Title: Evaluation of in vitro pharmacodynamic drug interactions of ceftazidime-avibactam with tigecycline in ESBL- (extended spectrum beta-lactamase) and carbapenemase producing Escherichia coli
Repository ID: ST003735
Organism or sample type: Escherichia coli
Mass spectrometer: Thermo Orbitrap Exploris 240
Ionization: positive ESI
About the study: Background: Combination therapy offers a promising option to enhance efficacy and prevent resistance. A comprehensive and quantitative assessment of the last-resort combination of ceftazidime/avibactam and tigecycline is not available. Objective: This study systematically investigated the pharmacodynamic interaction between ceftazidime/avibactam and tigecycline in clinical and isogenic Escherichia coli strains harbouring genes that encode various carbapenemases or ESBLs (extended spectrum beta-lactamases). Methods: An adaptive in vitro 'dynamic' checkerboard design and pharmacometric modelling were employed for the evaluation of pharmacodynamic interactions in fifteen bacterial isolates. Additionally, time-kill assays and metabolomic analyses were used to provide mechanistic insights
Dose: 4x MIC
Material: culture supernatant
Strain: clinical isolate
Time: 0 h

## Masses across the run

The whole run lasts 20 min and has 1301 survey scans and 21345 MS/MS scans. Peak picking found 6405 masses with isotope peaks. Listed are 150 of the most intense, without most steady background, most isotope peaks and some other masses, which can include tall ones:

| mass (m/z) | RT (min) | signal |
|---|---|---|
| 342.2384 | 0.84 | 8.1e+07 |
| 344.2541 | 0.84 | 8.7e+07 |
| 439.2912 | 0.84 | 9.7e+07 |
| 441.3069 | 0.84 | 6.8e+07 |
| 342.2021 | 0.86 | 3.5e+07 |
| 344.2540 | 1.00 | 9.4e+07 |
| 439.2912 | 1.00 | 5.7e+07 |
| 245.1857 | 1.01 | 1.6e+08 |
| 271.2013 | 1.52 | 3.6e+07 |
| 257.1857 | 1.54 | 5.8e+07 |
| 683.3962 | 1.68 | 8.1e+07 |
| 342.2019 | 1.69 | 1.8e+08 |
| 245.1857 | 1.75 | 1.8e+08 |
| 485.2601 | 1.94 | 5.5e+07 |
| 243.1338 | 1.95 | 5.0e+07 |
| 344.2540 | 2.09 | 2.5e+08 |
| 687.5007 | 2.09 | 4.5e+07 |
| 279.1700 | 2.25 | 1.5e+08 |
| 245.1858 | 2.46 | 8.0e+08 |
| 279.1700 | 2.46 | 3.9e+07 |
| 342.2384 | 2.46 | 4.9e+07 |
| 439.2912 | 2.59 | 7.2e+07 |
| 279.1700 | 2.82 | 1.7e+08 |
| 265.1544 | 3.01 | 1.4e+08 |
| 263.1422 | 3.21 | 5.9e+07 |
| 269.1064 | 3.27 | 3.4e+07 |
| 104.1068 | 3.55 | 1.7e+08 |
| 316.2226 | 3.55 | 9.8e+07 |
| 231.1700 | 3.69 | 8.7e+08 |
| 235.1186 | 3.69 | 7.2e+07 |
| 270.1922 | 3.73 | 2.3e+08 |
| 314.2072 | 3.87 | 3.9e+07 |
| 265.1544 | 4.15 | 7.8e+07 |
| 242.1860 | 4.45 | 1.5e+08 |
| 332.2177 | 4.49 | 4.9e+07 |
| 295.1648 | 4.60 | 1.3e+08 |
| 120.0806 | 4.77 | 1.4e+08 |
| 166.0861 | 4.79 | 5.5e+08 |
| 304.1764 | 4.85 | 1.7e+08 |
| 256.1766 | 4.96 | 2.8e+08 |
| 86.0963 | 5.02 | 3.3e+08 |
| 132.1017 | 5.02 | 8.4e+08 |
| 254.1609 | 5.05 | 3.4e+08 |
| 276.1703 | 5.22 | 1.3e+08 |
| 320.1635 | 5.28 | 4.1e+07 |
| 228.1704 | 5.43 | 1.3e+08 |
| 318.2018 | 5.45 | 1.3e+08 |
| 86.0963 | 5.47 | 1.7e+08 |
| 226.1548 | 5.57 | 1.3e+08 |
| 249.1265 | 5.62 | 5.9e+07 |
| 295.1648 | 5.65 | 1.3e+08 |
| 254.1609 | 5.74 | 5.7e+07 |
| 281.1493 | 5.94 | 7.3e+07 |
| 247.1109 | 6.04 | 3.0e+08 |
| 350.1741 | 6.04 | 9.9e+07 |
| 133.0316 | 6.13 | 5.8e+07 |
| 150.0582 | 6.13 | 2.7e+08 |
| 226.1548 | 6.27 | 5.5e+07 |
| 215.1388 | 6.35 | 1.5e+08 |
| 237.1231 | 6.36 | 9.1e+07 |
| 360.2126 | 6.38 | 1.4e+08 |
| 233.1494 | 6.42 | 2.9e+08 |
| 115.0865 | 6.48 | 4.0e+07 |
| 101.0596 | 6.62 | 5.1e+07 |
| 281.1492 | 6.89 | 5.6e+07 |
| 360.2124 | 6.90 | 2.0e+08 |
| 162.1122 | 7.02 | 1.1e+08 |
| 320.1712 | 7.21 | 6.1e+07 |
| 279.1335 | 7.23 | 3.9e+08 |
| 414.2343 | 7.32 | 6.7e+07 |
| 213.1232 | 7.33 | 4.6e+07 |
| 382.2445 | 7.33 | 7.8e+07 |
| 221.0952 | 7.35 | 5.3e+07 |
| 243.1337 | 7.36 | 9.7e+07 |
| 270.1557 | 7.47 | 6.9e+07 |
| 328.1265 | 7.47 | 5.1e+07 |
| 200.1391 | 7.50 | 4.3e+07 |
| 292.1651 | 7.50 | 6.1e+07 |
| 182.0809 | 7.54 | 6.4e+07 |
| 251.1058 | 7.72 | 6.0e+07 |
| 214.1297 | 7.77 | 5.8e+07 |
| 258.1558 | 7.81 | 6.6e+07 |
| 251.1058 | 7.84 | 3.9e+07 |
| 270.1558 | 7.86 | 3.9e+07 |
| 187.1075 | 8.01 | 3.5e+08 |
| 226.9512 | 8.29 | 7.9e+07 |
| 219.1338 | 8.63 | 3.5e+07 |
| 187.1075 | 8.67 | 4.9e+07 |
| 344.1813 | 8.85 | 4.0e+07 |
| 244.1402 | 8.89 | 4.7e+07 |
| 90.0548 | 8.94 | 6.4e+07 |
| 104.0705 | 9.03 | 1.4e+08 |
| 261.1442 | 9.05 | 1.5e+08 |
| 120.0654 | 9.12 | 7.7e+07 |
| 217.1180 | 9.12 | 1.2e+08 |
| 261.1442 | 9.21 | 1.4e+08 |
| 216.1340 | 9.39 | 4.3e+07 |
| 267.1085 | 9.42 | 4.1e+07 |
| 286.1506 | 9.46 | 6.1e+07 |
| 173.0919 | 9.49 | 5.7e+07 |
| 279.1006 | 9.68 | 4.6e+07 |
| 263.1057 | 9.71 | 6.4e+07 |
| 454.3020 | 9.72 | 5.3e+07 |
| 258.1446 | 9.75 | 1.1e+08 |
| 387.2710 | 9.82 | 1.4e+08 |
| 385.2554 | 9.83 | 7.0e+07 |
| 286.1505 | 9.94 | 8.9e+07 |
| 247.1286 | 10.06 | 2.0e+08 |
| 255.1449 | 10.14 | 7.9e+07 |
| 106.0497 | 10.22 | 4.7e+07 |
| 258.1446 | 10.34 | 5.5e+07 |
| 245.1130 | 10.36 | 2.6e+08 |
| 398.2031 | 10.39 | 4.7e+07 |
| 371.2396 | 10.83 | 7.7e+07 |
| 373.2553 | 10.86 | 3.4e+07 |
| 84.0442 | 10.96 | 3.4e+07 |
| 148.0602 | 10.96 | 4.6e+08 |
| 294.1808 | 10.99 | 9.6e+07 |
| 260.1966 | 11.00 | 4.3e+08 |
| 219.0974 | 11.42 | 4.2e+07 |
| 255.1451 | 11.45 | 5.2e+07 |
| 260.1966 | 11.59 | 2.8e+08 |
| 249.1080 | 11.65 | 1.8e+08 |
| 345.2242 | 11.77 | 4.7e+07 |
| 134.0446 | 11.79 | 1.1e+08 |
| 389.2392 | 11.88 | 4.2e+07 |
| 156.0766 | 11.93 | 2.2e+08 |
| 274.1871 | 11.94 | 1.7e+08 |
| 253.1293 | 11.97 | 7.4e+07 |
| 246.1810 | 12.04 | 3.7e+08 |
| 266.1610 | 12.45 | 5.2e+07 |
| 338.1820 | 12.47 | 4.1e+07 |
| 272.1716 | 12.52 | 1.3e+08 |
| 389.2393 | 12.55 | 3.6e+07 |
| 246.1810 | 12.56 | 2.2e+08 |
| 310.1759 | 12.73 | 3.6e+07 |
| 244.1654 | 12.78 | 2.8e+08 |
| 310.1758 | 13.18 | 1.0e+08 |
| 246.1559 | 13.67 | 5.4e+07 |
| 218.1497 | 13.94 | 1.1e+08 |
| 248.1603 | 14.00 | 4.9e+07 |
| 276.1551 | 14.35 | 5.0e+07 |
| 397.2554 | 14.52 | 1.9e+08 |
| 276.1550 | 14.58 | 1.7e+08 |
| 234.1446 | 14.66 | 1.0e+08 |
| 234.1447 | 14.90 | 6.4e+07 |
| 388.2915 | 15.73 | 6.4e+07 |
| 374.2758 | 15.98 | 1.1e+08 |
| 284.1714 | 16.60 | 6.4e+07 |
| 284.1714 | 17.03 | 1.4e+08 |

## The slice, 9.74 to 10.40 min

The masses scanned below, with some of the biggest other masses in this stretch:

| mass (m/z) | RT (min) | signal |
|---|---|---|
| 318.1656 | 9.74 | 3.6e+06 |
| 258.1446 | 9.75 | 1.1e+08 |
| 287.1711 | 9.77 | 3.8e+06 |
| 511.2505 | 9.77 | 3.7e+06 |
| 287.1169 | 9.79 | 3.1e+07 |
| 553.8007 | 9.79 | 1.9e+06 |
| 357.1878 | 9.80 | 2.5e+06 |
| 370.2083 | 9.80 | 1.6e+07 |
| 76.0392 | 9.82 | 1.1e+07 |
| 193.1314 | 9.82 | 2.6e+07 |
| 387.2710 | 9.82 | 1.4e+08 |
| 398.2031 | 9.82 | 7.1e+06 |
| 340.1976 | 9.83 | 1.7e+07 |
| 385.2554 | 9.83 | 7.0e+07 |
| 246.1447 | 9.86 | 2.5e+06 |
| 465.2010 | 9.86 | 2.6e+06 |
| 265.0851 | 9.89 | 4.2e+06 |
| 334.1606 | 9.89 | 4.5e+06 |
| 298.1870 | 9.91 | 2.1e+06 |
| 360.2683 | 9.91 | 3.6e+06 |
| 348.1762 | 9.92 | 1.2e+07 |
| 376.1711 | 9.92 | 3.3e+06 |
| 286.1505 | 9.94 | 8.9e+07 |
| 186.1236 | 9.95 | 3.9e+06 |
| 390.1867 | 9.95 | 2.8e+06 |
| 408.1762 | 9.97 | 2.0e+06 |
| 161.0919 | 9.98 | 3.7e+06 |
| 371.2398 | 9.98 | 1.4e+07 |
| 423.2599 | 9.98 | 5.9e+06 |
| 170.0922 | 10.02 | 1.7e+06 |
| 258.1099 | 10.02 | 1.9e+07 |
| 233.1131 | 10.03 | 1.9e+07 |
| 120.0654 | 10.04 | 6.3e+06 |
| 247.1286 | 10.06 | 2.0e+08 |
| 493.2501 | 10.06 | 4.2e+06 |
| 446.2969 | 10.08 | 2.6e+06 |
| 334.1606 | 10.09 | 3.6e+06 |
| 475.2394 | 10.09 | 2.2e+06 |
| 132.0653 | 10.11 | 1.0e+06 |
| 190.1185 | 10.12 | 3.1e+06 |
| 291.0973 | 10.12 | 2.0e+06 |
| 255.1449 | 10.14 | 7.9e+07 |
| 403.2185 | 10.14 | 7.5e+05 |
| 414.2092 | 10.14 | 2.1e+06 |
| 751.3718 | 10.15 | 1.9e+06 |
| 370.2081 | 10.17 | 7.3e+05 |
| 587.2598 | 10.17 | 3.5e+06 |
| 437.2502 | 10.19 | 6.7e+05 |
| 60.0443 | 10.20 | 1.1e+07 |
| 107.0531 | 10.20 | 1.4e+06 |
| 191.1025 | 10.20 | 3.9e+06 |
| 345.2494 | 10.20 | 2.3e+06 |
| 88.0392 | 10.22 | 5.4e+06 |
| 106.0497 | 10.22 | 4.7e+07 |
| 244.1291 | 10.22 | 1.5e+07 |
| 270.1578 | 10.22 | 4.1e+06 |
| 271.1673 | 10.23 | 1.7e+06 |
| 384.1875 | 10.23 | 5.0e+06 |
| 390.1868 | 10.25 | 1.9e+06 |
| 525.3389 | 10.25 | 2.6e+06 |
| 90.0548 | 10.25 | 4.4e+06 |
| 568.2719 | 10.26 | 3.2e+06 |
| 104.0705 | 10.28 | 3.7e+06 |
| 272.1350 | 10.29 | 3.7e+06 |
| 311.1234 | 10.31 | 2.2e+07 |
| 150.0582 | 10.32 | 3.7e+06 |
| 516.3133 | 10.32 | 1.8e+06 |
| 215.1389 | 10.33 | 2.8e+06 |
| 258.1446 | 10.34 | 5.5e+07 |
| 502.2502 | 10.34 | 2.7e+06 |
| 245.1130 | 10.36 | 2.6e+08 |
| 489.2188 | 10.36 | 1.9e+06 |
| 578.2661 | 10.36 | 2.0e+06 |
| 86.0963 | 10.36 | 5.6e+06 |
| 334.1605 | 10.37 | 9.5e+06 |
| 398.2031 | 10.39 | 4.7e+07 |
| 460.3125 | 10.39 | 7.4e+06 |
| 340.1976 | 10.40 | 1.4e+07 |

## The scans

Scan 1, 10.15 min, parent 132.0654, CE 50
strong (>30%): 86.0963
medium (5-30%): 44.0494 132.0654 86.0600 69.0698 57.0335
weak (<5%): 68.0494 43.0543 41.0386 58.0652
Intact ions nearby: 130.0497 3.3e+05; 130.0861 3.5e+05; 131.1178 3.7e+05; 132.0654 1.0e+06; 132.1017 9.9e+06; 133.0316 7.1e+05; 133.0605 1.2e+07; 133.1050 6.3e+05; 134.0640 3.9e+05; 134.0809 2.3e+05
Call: Composition C5H10NO3+; not identified further. Some main peaks are unassigned, so the spectrum may be mixed. The spectrum may be mixed.

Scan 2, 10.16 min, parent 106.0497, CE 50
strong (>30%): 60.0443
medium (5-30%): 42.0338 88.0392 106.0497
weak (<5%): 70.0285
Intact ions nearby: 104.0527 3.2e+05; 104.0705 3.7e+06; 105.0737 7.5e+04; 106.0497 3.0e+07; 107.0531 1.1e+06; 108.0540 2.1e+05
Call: Likely SERINE, NC(CO)C(=O)O (C3H7NO3, [M+H]+). Likely class: Carboxylic acids and derivatives.
Fragment ions:
  42.0338: C2H4N+
  60.0443: C2H6NO+
  88.0392: C3H6NO2+
  106.0497: precursor
Ranked candidates for C3H7NO3 [M+H]+:
  SERINE, NC(CO)C(=O)O 72%
  other 28%

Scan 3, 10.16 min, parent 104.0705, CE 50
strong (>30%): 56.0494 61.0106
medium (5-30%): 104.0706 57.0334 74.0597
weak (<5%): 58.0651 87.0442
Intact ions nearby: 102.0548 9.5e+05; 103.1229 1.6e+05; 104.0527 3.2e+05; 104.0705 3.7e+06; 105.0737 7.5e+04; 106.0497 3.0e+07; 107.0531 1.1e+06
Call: C4H10NO2+; most likely C4H9NO2 as [M+H]+. No structure assigned.
Fragment ions:
  56.0494: C3H6N+
  57.0334: C3H5O+
  58.0651: C3H8N+
  74.0597: C3H8NO+
  87.0442: C4H7O2+
  104.0706: precursor
Ranked candidates for C4H9NO2 [M+H]+:
  (3-aminooxetan-3-yl)methanol, NC1(CO)COC1 11%
  other 89%

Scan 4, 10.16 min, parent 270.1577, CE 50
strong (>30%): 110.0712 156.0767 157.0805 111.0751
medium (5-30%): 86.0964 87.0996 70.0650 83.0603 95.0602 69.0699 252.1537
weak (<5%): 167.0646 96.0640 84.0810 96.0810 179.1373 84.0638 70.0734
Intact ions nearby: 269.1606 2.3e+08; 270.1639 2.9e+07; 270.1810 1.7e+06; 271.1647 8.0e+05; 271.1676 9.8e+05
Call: Fragments with one fitting formula: 156.0767 C6H10N3O2+, 110.0712 C5H8N3+, 95.0602 C5H7N2+, 86.0964 C5H12N+, 83.0603 C4H7N2+, 70.0650 C4H8N+, 69.0699 C5H9+. Possible markers: 110.0712 (histidine immonium), 86.0964 (leucine or isoleucine immonium). No formula scored well. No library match. The spectrum may be mixed.

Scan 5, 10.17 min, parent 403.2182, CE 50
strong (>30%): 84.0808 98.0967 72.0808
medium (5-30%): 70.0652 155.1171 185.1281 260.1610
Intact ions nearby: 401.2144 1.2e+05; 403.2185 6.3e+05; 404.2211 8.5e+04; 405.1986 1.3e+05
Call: C17H31N4O7+; most likely C17H30N4O7 as [M+H]+. No structure assigned.
Fragment ions:
  70.0652: C4H8N+
  72.0808: C4H10N+
  84.0808: C5H10N+
  98.0967: C6H12N+
  155.1171: C8H15N2O+
  185.1281: C9H17N2O2+
  260.1610: C11H22N3O4+

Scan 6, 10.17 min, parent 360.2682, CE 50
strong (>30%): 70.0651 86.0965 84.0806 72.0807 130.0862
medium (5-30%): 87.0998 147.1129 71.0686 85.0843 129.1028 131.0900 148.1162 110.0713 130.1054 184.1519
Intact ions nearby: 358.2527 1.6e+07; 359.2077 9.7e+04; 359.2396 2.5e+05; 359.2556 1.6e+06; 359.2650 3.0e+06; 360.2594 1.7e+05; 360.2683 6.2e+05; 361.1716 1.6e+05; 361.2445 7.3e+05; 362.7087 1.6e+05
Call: C17H35N4O4+; most likely C17H34N4O4 as [M+H]+. No structure assigned. What was isolated is the M+1 isotope of that ion.

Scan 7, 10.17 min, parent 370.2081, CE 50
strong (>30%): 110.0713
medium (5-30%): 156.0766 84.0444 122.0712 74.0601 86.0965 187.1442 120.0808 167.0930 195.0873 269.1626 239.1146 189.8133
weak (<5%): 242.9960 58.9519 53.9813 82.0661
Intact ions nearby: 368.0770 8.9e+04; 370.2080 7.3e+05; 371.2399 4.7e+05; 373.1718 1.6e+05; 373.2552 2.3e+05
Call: Tentatively CC(C)CC(NC(=O)C(Cc1cnc[nH]1)NC(=O)C(N)C(C)O)C(=O)O or a related isomer (C16H27N5O5, [M+H]+). Likely class: Polypeptides.
Fragment ions:
  74.0601: C3H8NO+
  84.0444: C4H6NO+
  86.0965: C5H12N+
  110.0713: C5H8N3+
  120.0808: C8H10N+
  122.0712: C6H8N3+
  156.0766: C6H10N3O2+
  167.0930: C7H11N4O+
  187.1442: C9H19N2O2+
  195.0873: C8H11N4O2+
  239.1146: C10H15N4O3+

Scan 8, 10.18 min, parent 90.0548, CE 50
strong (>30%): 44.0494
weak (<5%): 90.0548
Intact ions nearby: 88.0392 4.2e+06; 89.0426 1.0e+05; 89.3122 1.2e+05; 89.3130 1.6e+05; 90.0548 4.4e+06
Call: [M+H]+ of C3H7NO2; best candidate, uncertain: Alanine, CC(N)C(=O)O. Likely class: Carboxylic acids and derivatives.
Fragment ions:
  44.0494: C2H6N+
  90.0548: precursor
Ranked candidates for C3H7NO2 [M+H]+:
  Alanine, CC(N)C(=O)O 51%
  Sarcosine, CNCC(=O)O 13%
  other 36%

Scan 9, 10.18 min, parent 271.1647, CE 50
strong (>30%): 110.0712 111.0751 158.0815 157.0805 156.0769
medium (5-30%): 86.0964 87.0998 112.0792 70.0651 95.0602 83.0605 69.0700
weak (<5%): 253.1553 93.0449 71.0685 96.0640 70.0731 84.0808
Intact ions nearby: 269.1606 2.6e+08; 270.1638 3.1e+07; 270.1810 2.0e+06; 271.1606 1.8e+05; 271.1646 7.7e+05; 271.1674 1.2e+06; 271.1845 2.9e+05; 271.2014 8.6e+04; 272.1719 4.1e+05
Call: Fragments with one fitting formula: 158.0815 C7H12NO3+, 110.0712 C5H8N3+, 95.0602 C5H7N2+, 86.0964 C5H12N+, 83.0605 C4H7N2+, 70.0651 C4H8N+, 69.0700 C5H9+. Possible markers: 110.0712 (histidine immonium), 86.0964 (leucine or isoleucine immonium). No formula scored well. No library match. The spectrum may be mixed.

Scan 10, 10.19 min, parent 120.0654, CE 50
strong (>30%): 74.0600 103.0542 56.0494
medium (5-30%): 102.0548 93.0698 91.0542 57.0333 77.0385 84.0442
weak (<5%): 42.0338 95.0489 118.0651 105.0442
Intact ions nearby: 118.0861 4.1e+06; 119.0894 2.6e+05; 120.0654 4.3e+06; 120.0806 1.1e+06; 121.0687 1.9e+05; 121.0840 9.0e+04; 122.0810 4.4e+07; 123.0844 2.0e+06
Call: [M+H]+ of C4H9NO3; best candidate, uncertain: threonine, CC(O)C(N)C(=O)O. Likely class: Carboxylic acids and derivatives.
Fragment ions:
  56.0494: C3H6N+
  57.0333: C3H5O+
  74.0600: C3H8NO+
  84.0442: C4H6NO+
  102.0548: C4H8NO2+
Ranked candidates for C4H9NO3 [M+H]+:
  threonine, CC(O)C(N)C(=O)O 59%
  O=C(O)CNCCO 7%
  other 34%

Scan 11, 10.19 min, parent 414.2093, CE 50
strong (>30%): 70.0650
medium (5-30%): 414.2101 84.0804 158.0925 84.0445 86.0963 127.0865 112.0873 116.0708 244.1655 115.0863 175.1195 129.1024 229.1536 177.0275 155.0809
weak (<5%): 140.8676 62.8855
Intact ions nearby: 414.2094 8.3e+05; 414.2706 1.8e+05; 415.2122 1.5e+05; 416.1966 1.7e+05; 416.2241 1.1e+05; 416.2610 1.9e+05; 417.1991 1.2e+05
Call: Tentative composition C16H28N7O6+.
Fragment ions:
  70.0650: C4H8N+
  84.0445: C4H6NO+
  84.0804: C5H10N+
  86.0963: C5H12N+
  112.0873: C5H10N3+
  115.0863: C5H11N2O+
  116.0708: C5H10NO2+
  127.0865: C6H11N2O+
  129.1024: C6H13N2O+
  155.0809: C7H11N2O2+
  158.0925: C6H12N3O2+
  175.1195: C6H15N4O2+
  229.1536: C11H21N2O3+
  244.1655: C11H22N3O3+
  414.2101: precursor
Ranked candidates for C16H27N7O6 [M+H]+:
  NC(=O)CCC(NC(=O)C1CCC(=O)N1)C(=O)NC(CCCN=C(N)N)C(=O)O 41%
  other 59%

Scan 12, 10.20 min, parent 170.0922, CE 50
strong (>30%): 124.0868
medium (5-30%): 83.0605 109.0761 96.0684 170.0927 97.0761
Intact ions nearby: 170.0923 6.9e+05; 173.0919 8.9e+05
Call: Likely 1-Methyl-L-histidine, Cn1cnc(CC(N)C(=O)O)c1 (C7H11N3O2, [M+H]+). Likely class: Carboxylic acids and derivatives.
Fragment ions:
  83.0605: C4H7N2+ from *c1cn(C)cn1
  97.0761: C5H9N2+ from *Cc1cn(C)cn1
  109.0761: C6H9N2+
  124.0868: C6H10N3+
  170.0927: precursor
Ranked candidates for C7H11N3O2 [M+H]+:
  1-Methyl-L-histidine, Cn1cnc(CC(N)C(=O)O)c1 79%
  3-methylhistidine, Cn1cncc1CC(N)C(=O)O 4%
  other 17%

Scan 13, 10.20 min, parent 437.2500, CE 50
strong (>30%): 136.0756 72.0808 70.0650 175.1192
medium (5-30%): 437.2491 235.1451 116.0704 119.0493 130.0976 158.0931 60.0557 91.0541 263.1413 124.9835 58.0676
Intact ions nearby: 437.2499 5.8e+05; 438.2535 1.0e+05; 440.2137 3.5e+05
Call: Tentatively Tyr-Val-Arg, CC(C)C(NC(=O)C(N)Cc1ccc(O)cc1)C(=O)NC(CCCN=C(N)N)C(=O)O or a related isomer (C20H32N6O5, [M+H]+). Likely class: Polypeptides.
Fragment ions:
  70.0650: C4H8N+
  72.0808: C4H10N+
  91.0541: C7H7+
  116.0704: C5H10NO2+
  119.0493: C8H7O+
  130.0976: C5H12N3O+
  136.0756: C8H10NO+
  158.0931: C6H12N3O2+
  175.1192: C6H15N4O2+
  437.2491: precursor
Ranked candidates for C20H32N6O5 [M+H]+:
  Tyr-Val-Arg, CC(C)C(NC(=O)C(N)Cc1ccc(O)cc1)C(=O)NC(CCCN=C(N)N)C(=O)O 24%
  other 76%

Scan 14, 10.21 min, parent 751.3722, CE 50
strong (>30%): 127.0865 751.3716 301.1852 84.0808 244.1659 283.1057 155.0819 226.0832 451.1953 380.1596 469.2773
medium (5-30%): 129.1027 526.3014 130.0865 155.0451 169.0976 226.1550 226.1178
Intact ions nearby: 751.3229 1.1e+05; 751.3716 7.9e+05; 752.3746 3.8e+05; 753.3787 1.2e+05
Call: C32H51N10O11+; most likely C32H50N10O11 as [M+H]+. No structure assigned.
Fragment ions:
  84.0808: C5H10N+
  127.0865: C6H11N2O+
  129.1027: C6H13N2O+
  130.0865: C6H12NO2+
  155.0451: C6H7N2O3+
  155.0819: C7H11N2O2+
  169.0976: C8H13N2O2+
  226.0832: C10H8N7+
  226.1178: C10H16N3O3+
  226.1550: C11H20N3O2+
  244.1659: C11H22N3O3+
  283.1057: C12H11N8O+
  301.1852: C11H23N7O3+•
  380.1596: C21H22N3O4+
  451.1953: C23H31O9+
  751.3716: precursor

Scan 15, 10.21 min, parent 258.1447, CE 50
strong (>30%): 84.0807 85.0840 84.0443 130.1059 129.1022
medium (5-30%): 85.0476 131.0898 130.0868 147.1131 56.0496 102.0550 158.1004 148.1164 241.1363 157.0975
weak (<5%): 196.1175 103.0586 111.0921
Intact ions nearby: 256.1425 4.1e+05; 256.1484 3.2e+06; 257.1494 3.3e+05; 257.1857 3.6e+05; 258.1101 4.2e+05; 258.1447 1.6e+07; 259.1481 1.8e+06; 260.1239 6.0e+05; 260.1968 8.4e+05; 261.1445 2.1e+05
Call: Tentative composition C11H20N3O4+.
Fragment ions:
  56.0496: C3H6N+
  84.0443: C4H6NO+
  84.0807: C5H10N+
  102.0550: C4H8NO2+
  129.1022: C6H13N2O+
  130.0868: C6H12NO2+
  147.1131: C6H15N2O2+
  157.0975: C7H13N2O2+
Ranked candidates:
  PyroGlu-Lys, NCCCCC(NC(=O)C1CCC(=O)N1)C(=O)O as [M+H]+ 16%
  H-Glu-Lys-OH, NCCCCC(NC(=O)C(N)CCC(=O)O)C(=O)O as [M+H-H2O]+ 4%
  other 80%

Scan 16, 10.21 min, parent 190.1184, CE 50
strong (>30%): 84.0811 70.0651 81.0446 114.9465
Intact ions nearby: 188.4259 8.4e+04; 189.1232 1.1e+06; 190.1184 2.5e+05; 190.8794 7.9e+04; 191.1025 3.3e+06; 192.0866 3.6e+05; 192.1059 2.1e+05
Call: C7H16N3O3+; most likely C7H15N3O3 as [M+H]+. No structure assigned. Likely class: Carboxylic acids and derivatives.
Fragment ions:
  70.0651: C4H8N+
  81.0446: C4H5N2+
  84.0811: C5H10N+

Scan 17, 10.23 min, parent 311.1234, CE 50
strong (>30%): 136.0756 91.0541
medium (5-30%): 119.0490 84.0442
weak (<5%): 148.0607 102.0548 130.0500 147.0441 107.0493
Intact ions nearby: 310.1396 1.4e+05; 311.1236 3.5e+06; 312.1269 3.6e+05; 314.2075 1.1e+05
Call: Likely tyrosylglutamic acid, NC(Cc1ccc(O)cc1)C(=O)NC(CCC(=O)O)C(=O)O or a close isomer (C14H18N2O6, [M+H]+). Likely class: Carboxylic acids and derivatives.
Fragment ions:
  84.0442: C4H6NO+
  91.0541: C7H7+
  119.0490: C8H7O+
  136.0756: C8H10NO+

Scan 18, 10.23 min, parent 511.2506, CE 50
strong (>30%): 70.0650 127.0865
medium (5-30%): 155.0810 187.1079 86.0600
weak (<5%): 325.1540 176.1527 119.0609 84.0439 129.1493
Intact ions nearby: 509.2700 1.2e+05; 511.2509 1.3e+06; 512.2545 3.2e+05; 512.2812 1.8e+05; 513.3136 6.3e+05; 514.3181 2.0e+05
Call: Tentatively CC(NC(=O)C1CCCN1C(=O)CNC(=O)C1CC(O)CN1C(=O)C1CCCN1C(=O)CN)C(=O)O or a related isomer (C22H34N6O8, [M+H]+). Likely class: Polypeptides.
Fragment ions:
  70.0650: C4H8N+
  86.0600: C4H8NO+
  127.0865: C6H11N2O+
  155.0810: C7H11N2O2+
  187.1079: C8H15N2O3+

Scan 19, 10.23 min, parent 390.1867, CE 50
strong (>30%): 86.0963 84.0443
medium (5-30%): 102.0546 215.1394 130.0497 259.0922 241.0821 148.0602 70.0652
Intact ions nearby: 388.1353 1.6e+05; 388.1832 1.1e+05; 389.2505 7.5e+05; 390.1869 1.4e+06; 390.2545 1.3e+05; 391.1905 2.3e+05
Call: Tentatively Leu-Glu-Glu, CC(C)CC(N)C(=O)NC(CCC(=O)O)C(=O)NC(CCC(=O)O)C(=O)O or a related isomer (C16H27N3O8, [M+H]+). Likely class: Polypeptides.
Fragment ions:
  70.0652: C4H8N+
  84.0443: C4H6NO+
  86.0963: C5H12N+
  102.0546: C4H8NO2+
  130.0497: C5H8NO3+
  148.0602: C5H10NO4+
  215.1394: C10H19N2O3+
  241.0821: C10H13N2O5+
  259.0922: C10H15N2O6+
Ranked candidates for C16H27N3O8 [M+H]+:
  Leu-Glu-Glu, CC(C)CC(N)C(=O)NC(CCC(=O)O)C(=O)NC(CCC(=O)O)C(=O)O 40%
  Ile-Glu-Glu, CCC(C)C(N)C(=O)NC(CCC(=O)O)C(=O)NC(CCC(=O)O)C(=O)O 6%
  other 54%

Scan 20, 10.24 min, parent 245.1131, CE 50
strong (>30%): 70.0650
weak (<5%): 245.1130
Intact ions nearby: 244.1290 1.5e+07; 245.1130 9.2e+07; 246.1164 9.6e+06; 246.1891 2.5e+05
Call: Composition C10H17N2O5+; not identified further. This scan alone may not settle the call.
Fragment ions:
  70.0650: C4H8N+
  245.1130: precursor
Ranked candidates for C10H16N2O5 [M+H]+:
  Prolylglutamic acid, O=C(O)CCC(NC(=O)C1CCCN1)C(=O)O 30%
  other 70%

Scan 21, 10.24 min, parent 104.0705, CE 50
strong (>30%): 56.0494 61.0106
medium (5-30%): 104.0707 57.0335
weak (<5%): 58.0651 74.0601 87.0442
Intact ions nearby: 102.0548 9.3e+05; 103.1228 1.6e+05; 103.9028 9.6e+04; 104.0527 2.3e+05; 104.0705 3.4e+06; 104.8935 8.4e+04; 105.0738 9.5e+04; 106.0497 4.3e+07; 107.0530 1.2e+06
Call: C4H10NO2+; most likely C4H9NO2 as [M+H]+. No structure assigned.
Fragment ions:
  56.0494: C3H6N+
  57.0335: C3H5O+
  104.0707: precursor
Ranked candidates for C4H9NO2 [M+H]+:
  (3-aminooxetan-3-yl)methanol, NC1(CO)COC1 11%
  other 89%

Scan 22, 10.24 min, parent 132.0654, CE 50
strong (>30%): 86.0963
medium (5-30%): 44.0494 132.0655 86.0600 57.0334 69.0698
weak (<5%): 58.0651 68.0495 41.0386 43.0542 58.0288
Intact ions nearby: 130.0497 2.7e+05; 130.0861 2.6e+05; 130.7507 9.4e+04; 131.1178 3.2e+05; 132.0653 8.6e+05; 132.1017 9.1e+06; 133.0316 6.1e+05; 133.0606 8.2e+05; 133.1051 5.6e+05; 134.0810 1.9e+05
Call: Composition C5H10NO3+; not identified further. Some main peaks are unassigned, so the spectrum may be mixed. The spectrum may be mixed.

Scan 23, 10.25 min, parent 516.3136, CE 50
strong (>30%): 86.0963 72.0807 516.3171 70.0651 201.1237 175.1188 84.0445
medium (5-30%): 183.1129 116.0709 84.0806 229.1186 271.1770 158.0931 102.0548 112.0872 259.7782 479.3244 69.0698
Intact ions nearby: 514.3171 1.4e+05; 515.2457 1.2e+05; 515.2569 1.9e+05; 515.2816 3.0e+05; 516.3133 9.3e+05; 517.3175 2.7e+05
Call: Fragments with one fitting formula: 116.0709 C5H10NO2+, 112.0872 C5H10N3+, 102.0548 C4H8NO2+, 86.0963 C5H12N+, 84.0806 C5H10N+, 84.0445 C4H6NO+, 72.0807 C4H10N+, 70.0651 C4H8N+, 69.0698 C5H9+. Possible markers: 86.0963 (leucine or isoleucine immonium), 84.0806 (lysine or pipecolate immonium), 84.0445 (glutamate or glutamine fragment). No formula scored well. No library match.

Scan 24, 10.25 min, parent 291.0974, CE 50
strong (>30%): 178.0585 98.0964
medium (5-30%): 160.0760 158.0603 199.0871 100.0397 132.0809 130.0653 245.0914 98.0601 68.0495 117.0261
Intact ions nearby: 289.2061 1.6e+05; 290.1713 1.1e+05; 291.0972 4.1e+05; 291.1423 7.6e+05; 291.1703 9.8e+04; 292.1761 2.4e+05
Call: C14H15N2O5+; most likely C14H14N2O5 as [M+H]+. No structure assigned. Likely class: Carboxylic acids and derivatives. The spectrum may be mixed.
Fragment ions:
  68.0495: C4H6N+
  98.0601: C5H8NO+
  100.0397: C4H6NO2+
  130.0653: C9H8N+
  132.0809: C9H10N+
  158.0603: C10H8NO+
  160.0760: C10H10NO+
  199.0871: C12H11N2O+
  245.0914: C13H13N2O3+

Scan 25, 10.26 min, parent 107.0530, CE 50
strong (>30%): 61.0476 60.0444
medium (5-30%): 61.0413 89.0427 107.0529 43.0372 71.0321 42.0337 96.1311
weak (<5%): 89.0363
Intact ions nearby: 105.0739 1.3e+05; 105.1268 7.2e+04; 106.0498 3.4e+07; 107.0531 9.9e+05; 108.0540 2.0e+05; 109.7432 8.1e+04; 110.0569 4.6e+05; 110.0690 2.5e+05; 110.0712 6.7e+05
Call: Composition C3H8NO3+; not identified further. What was isolated is the M+1 isotope of that ion.

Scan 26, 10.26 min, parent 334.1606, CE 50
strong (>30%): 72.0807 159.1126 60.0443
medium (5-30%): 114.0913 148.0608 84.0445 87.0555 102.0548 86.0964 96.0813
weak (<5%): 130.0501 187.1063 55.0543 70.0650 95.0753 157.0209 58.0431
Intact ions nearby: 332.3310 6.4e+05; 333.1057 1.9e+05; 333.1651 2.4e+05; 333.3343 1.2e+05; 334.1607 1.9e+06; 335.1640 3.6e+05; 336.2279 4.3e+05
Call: Tentatively Ser-Val-Glu, CC(C)C(NC(=O)C(N)CO)C(=O)NC(CCC(=O)O)C(=O)O or a related isomer (C13H23N3O7, [M+H]+). Likely class: Polypeptides.
Fragment ions:
  55.0543: C4H7+
  60.0443: C2H6NO+
  72.0807: C4H10N+
  84.0445: C4H6NO+
  86.0964: C5H12N+
  87.0555: C3H7N2O+
  96.0813: C6H10N+
  102.0548: C4H8NO2+
  114.0913: C6H12NO+
  130.0501: C5H8NO3+
  148.0608: C5H10NO4+
  159.1126: C7H15N2O2+

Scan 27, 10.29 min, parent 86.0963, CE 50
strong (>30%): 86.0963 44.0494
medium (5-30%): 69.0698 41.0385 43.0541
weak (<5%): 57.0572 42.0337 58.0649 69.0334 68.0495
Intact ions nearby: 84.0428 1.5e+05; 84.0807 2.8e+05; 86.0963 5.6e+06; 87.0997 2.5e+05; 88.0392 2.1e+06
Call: Composition C5H12N+; not identified further. May be an in-source fragment.
Fragment ions:
  41.0385: C3H5+
  42.0337: C2H4N+
  43.0541: C3H7+
  44.0494: C2H6N+
  58.0649: C3H8N+
  69.0698: C5H9+
  86.0963: precursor

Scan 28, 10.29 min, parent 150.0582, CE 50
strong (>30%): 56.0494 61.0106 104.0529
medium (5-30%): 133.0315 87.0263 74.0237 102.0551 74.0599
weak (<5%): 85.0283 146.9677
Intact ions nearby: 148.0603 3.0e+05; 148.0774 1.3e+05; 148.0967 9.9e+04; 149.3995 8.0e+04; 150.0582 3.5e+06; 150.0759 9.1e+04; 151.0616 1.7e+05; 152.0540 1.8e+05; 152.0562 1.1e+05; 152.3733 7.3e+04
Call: [M+H]+ of Methionine (C5H11NO2S); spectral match. CSCCC(N)C(=O)O. Compound class: Organic acids and derivatives / Carboxylic acids and derivatives.
Fragment ions:
  56.0494: C3H6N+
  61.0106: C2H5S+
  74.0237: C2H4NO2+
  74.0599: C3H8NO+
  85.0283: C4H5O2+
  87.0263: C4H7S+
  102.0551: C4H8NO2+
  104.0529: C4H10NS+
  133.0315: C5H9O2S+

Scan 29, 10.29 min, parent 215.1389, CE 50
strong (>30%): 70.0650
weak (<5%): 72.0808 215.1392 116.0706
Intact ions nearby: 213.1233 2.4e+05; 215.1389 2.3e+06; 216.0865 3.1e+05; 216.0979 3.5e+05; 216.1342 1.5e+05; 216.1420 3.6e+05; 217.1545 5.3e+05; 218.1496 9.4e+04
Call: H-Pro-Val-OH, C10H18N2O3, [M+H]+, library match (level 2). SMILES CC(C)C(NC(=O)C1CCCN1)C(=O)O. (Organic acids and derivatives / Carboxylic acids and derivatives).
Fragment ions:
  70.0650: C4H8N+ pyrrolinium (proline/pyrrolidine immonium)
  72.0808: C4H10N+ valine immonium
  116.0706: C5H10NO2+ from *NC(C(=O)O)C(C)C
  215.1392: precursor

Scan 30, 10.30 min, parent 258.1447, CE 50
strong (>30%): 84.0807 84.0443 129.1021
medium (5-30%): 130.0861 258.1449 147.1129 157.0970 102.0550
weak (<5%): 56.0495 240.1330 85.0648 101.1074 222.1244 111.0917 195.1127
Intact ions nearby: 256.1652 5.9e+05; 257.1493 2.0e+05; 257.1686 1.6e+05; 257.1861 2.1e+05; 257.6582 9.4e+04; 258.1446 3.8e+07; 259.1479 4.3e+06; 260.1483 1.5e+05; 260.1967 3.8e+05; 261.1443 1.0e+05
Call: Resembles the [M+H]+ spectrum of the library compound (NC(CCCCNC(=O)CCC(N)C(=O)O)C(=O)O, m/z 276.1554); the precursor differs by -H2O. (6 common, 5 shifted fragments) That gives C11H20N3O4+. Treat the relationship as a lead only.
Fragment ions:
  56.0495: C3H6N+
  84.0443: C4H6NO+
  84.0807: C5H10N+
  101.1074: C5H13N2+
  102.0550: C4H8NO2+
  111.0917: C6H11N2+
  129.1021: C6H13N2O+
  130.0861: C6H12NO2+
  147.1129: C6H15N2O2+
  195.1127: C10H15N2O2+
  258.1449: precursor

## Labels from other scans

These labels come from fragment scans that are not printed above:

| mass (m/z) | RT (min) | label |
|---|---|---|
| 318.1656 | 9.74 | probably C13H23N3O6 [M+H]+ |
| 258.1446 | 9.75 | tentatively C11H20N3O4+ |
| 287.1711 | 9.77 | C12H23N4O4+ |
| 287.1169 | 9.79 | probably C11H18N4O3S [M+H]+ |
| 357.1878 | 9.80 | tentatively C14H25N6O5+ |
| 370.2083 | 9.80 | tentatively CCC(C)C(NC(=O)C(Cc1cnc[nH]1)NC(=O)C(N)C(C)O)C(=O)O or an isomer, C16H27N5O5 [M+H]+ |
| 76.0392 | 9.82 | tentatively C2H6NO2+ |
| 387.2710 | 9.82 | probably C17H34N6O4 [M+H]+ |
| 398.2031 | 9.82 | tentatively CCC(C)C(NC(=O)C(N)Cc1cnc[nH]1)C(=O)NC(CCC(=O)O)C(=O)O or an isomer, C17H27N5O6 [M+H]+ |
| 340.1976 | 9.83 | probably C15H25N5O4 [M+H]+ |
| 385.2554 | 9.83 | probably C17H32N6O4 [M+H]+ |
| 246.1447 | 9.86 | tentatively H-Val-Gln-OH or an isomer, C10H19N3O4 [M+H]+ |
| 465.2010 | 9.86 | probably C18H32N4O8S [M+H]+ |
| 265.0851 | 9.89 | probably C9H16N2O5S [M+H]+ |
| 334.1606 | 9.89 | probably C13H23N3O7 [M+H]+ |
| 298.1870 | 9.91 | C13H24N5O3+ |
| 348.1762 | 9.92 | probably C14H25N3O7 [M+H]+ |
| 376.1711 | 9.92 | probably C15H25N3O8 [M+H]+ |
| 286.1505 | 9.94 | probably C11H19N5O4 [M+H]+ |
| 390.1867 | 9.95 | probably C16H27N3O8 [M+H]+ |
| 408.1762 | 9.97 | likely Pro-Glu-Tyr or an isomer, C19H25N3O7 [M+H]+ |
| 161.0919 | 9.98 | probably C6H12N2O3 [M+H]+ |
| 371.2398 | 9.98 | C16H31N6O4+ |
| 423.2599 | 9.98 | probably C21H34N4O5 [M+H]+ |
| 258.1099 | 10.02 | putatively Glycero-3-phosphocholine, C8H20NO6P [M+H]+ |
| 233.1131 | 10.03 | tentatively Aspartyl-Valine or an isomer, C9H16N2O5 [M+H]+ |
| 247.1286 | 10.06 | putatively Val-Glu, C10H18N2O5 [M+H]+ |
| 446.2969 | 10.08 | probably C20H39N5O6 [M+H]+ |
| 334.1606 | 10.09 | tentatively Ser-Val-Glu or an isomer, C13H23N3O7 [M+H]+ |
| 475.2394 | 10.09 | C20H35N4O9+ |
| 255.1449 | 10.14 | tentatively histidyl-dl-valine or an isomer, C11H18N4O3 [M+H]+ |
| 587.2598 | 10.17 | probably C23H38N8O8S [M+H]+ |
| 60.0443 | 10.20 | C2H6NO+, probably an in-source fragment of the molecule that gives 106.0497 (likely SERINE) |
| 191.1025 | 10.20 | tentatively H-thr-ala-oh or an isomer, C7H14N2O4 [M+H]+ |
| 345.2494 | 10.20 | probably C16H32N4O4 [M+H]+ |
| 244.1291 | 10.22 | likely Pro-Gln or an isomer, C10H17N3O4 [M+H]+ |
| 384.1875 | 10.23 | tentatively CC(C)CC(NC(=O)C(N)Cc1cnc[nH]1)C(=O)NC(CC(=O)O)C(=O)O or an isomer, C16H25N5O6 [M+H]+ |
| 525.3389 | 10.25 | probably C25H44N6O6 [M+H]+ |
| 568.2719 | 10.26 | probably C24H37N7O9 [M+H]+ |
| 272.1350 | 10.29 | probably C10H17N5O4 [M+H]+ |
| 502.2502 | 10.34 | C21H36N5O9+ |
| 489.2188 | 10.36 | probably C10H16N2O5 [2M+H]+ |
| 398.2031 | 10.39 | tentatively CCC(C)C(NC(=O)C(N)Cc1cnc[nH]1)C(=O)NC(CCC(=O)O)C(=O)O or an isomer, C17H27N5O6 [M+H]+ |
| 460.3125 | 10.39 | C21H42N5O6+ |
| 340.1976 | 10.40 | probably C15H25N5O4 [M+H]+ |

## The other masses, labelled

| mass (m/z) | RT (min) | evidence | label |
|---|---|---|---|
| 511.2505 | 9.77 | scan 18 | tentatively CC(NC(=O)C1CCCN1C(=O)CNC(=O)C1CC(O)CN1C(=O)C1CCCN1C(=O)CN)C(=O)O or an isomer, C22H34N6O8 [M+H]+ |
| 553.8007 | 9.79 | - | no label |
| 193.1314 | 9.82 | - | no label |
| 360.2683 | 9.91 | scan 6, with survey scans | probably an isotope peak of 359.2650 |
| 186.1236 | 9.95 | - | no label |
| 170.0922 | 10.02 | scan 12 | likely 1-Methyl-L-histidine, C7H11N3O2 [M+H]+ |
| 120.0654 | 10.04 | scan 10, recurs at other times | tentatively threonine, C4H9NO3 [M+H]+ (perhaps background, or a peak's tail) |
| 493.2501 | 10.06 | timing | probably [2M+H]+ of the molecule that gives 247.1286 (putatively Val-Glu) |
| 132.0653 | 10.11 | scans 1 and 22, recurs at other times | probably C5H10NO3+ (the spectrum may be mixed) (perhaps background, or a peak's tail) |
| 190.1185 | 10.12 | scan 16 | probably C7H15N3O3 [M+H]+ |
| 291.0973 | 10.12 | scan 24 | probably C14H14N2O5 [M+H]+ (the spectrum may be mixed) |
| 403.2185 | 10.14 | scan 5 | probably C17H30N4O7 [M+H]+ |
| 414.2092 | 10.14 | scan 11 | tentatively C16H28N7O6+ |
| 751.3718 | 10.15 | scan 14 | probably C32H50N10O11 [M+H]+ |
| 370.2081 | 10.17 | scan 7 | tentatively CC(C)CC(NC(=O)C(Cc1cnc[nH]1)NC(=O)C(N)C(C)O)C(=O)O or an isomer, C16H27N5O5 [M+H]+ |
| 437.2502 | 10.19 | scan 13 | tentatively Tyr-Val-Arg or an isomer, C20H32N6O5 [M+H]+ |
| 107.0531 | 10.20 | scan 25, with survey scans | probably an isotope peak of 106.0497 |
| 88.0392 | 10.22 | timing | probably [M+H-H2O]+ of the molecule that gives 106.0497 (likely SERINE) |
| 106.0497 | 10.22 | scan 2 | likely SERINE, C3H7NO3 [M+H]+ |
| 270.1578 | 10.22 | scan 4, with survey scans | probably an isotope peak of 269.1605 |
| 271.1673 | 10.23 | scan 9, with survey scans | probably an isotope peak of 269.1605 |
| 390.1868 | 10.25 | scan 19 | tentatively Leu-Glu-Glu or an isomer, C16H27N3O8 [M+H]+ |
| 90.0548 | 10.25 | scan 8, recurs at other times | tentatively Alanine, C3H7NO2 [M+H]+ (perhaps background, or a peak's tail) |
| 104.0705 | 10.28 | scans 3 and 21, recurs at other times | probably C4H9NO2 [M+H]+ (perhaps background, or a peak's tail) |
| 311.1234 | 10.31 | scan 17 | likely tyrosylglutamic acid or an isomer, C14H18N2O6 [M+H]+ |
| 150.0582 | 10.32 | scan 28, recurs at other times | putatively Methionine, C5H11NO2S [M+H]+ (perhaps background, or a peak's tail) |
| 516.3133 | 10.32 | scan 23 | no label |
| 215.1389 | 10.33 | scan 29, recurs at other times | putatively H-Pro-Val-OH, C10H18N2O3 [M+H]+ (perhaps background, or a peak's tail) |
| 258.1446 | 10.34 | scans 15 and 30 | tentatively C11H20N3O4+ |
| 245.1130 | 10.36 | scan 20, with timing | probably [M+H]+ of the molecule that gives 489.2188 (C10H16N2O5) |
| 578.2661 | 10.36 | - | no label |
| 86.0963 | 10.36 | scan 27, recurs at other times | C5H12N+ (perhaps background, or a peak's tail) |
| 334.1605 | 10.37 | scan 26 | tentatively Ser-Val-Glu or an isomer, C13H23N3O7 [M+H]+ |

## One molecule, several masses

- At 10.06 min, 2 masses probably come from one molecule, putatively Val-Glu (C10H18N2O5): 247.1286 [M+H]+ and 493.2501 [2M+H]+.
- At 10.22 min, 3 masses probably come from one molecule, likely SERINE (C3H7NO3): 106.0497 [M+H]+, 88.0392 [M+H-H2O]+ and 60.0443 fragment.
- At 10.36 min, 2 masses probably come from one molecule, C10H16N2O5: 489.2188 [2M+H]+ and 245.1130 [M+H]+.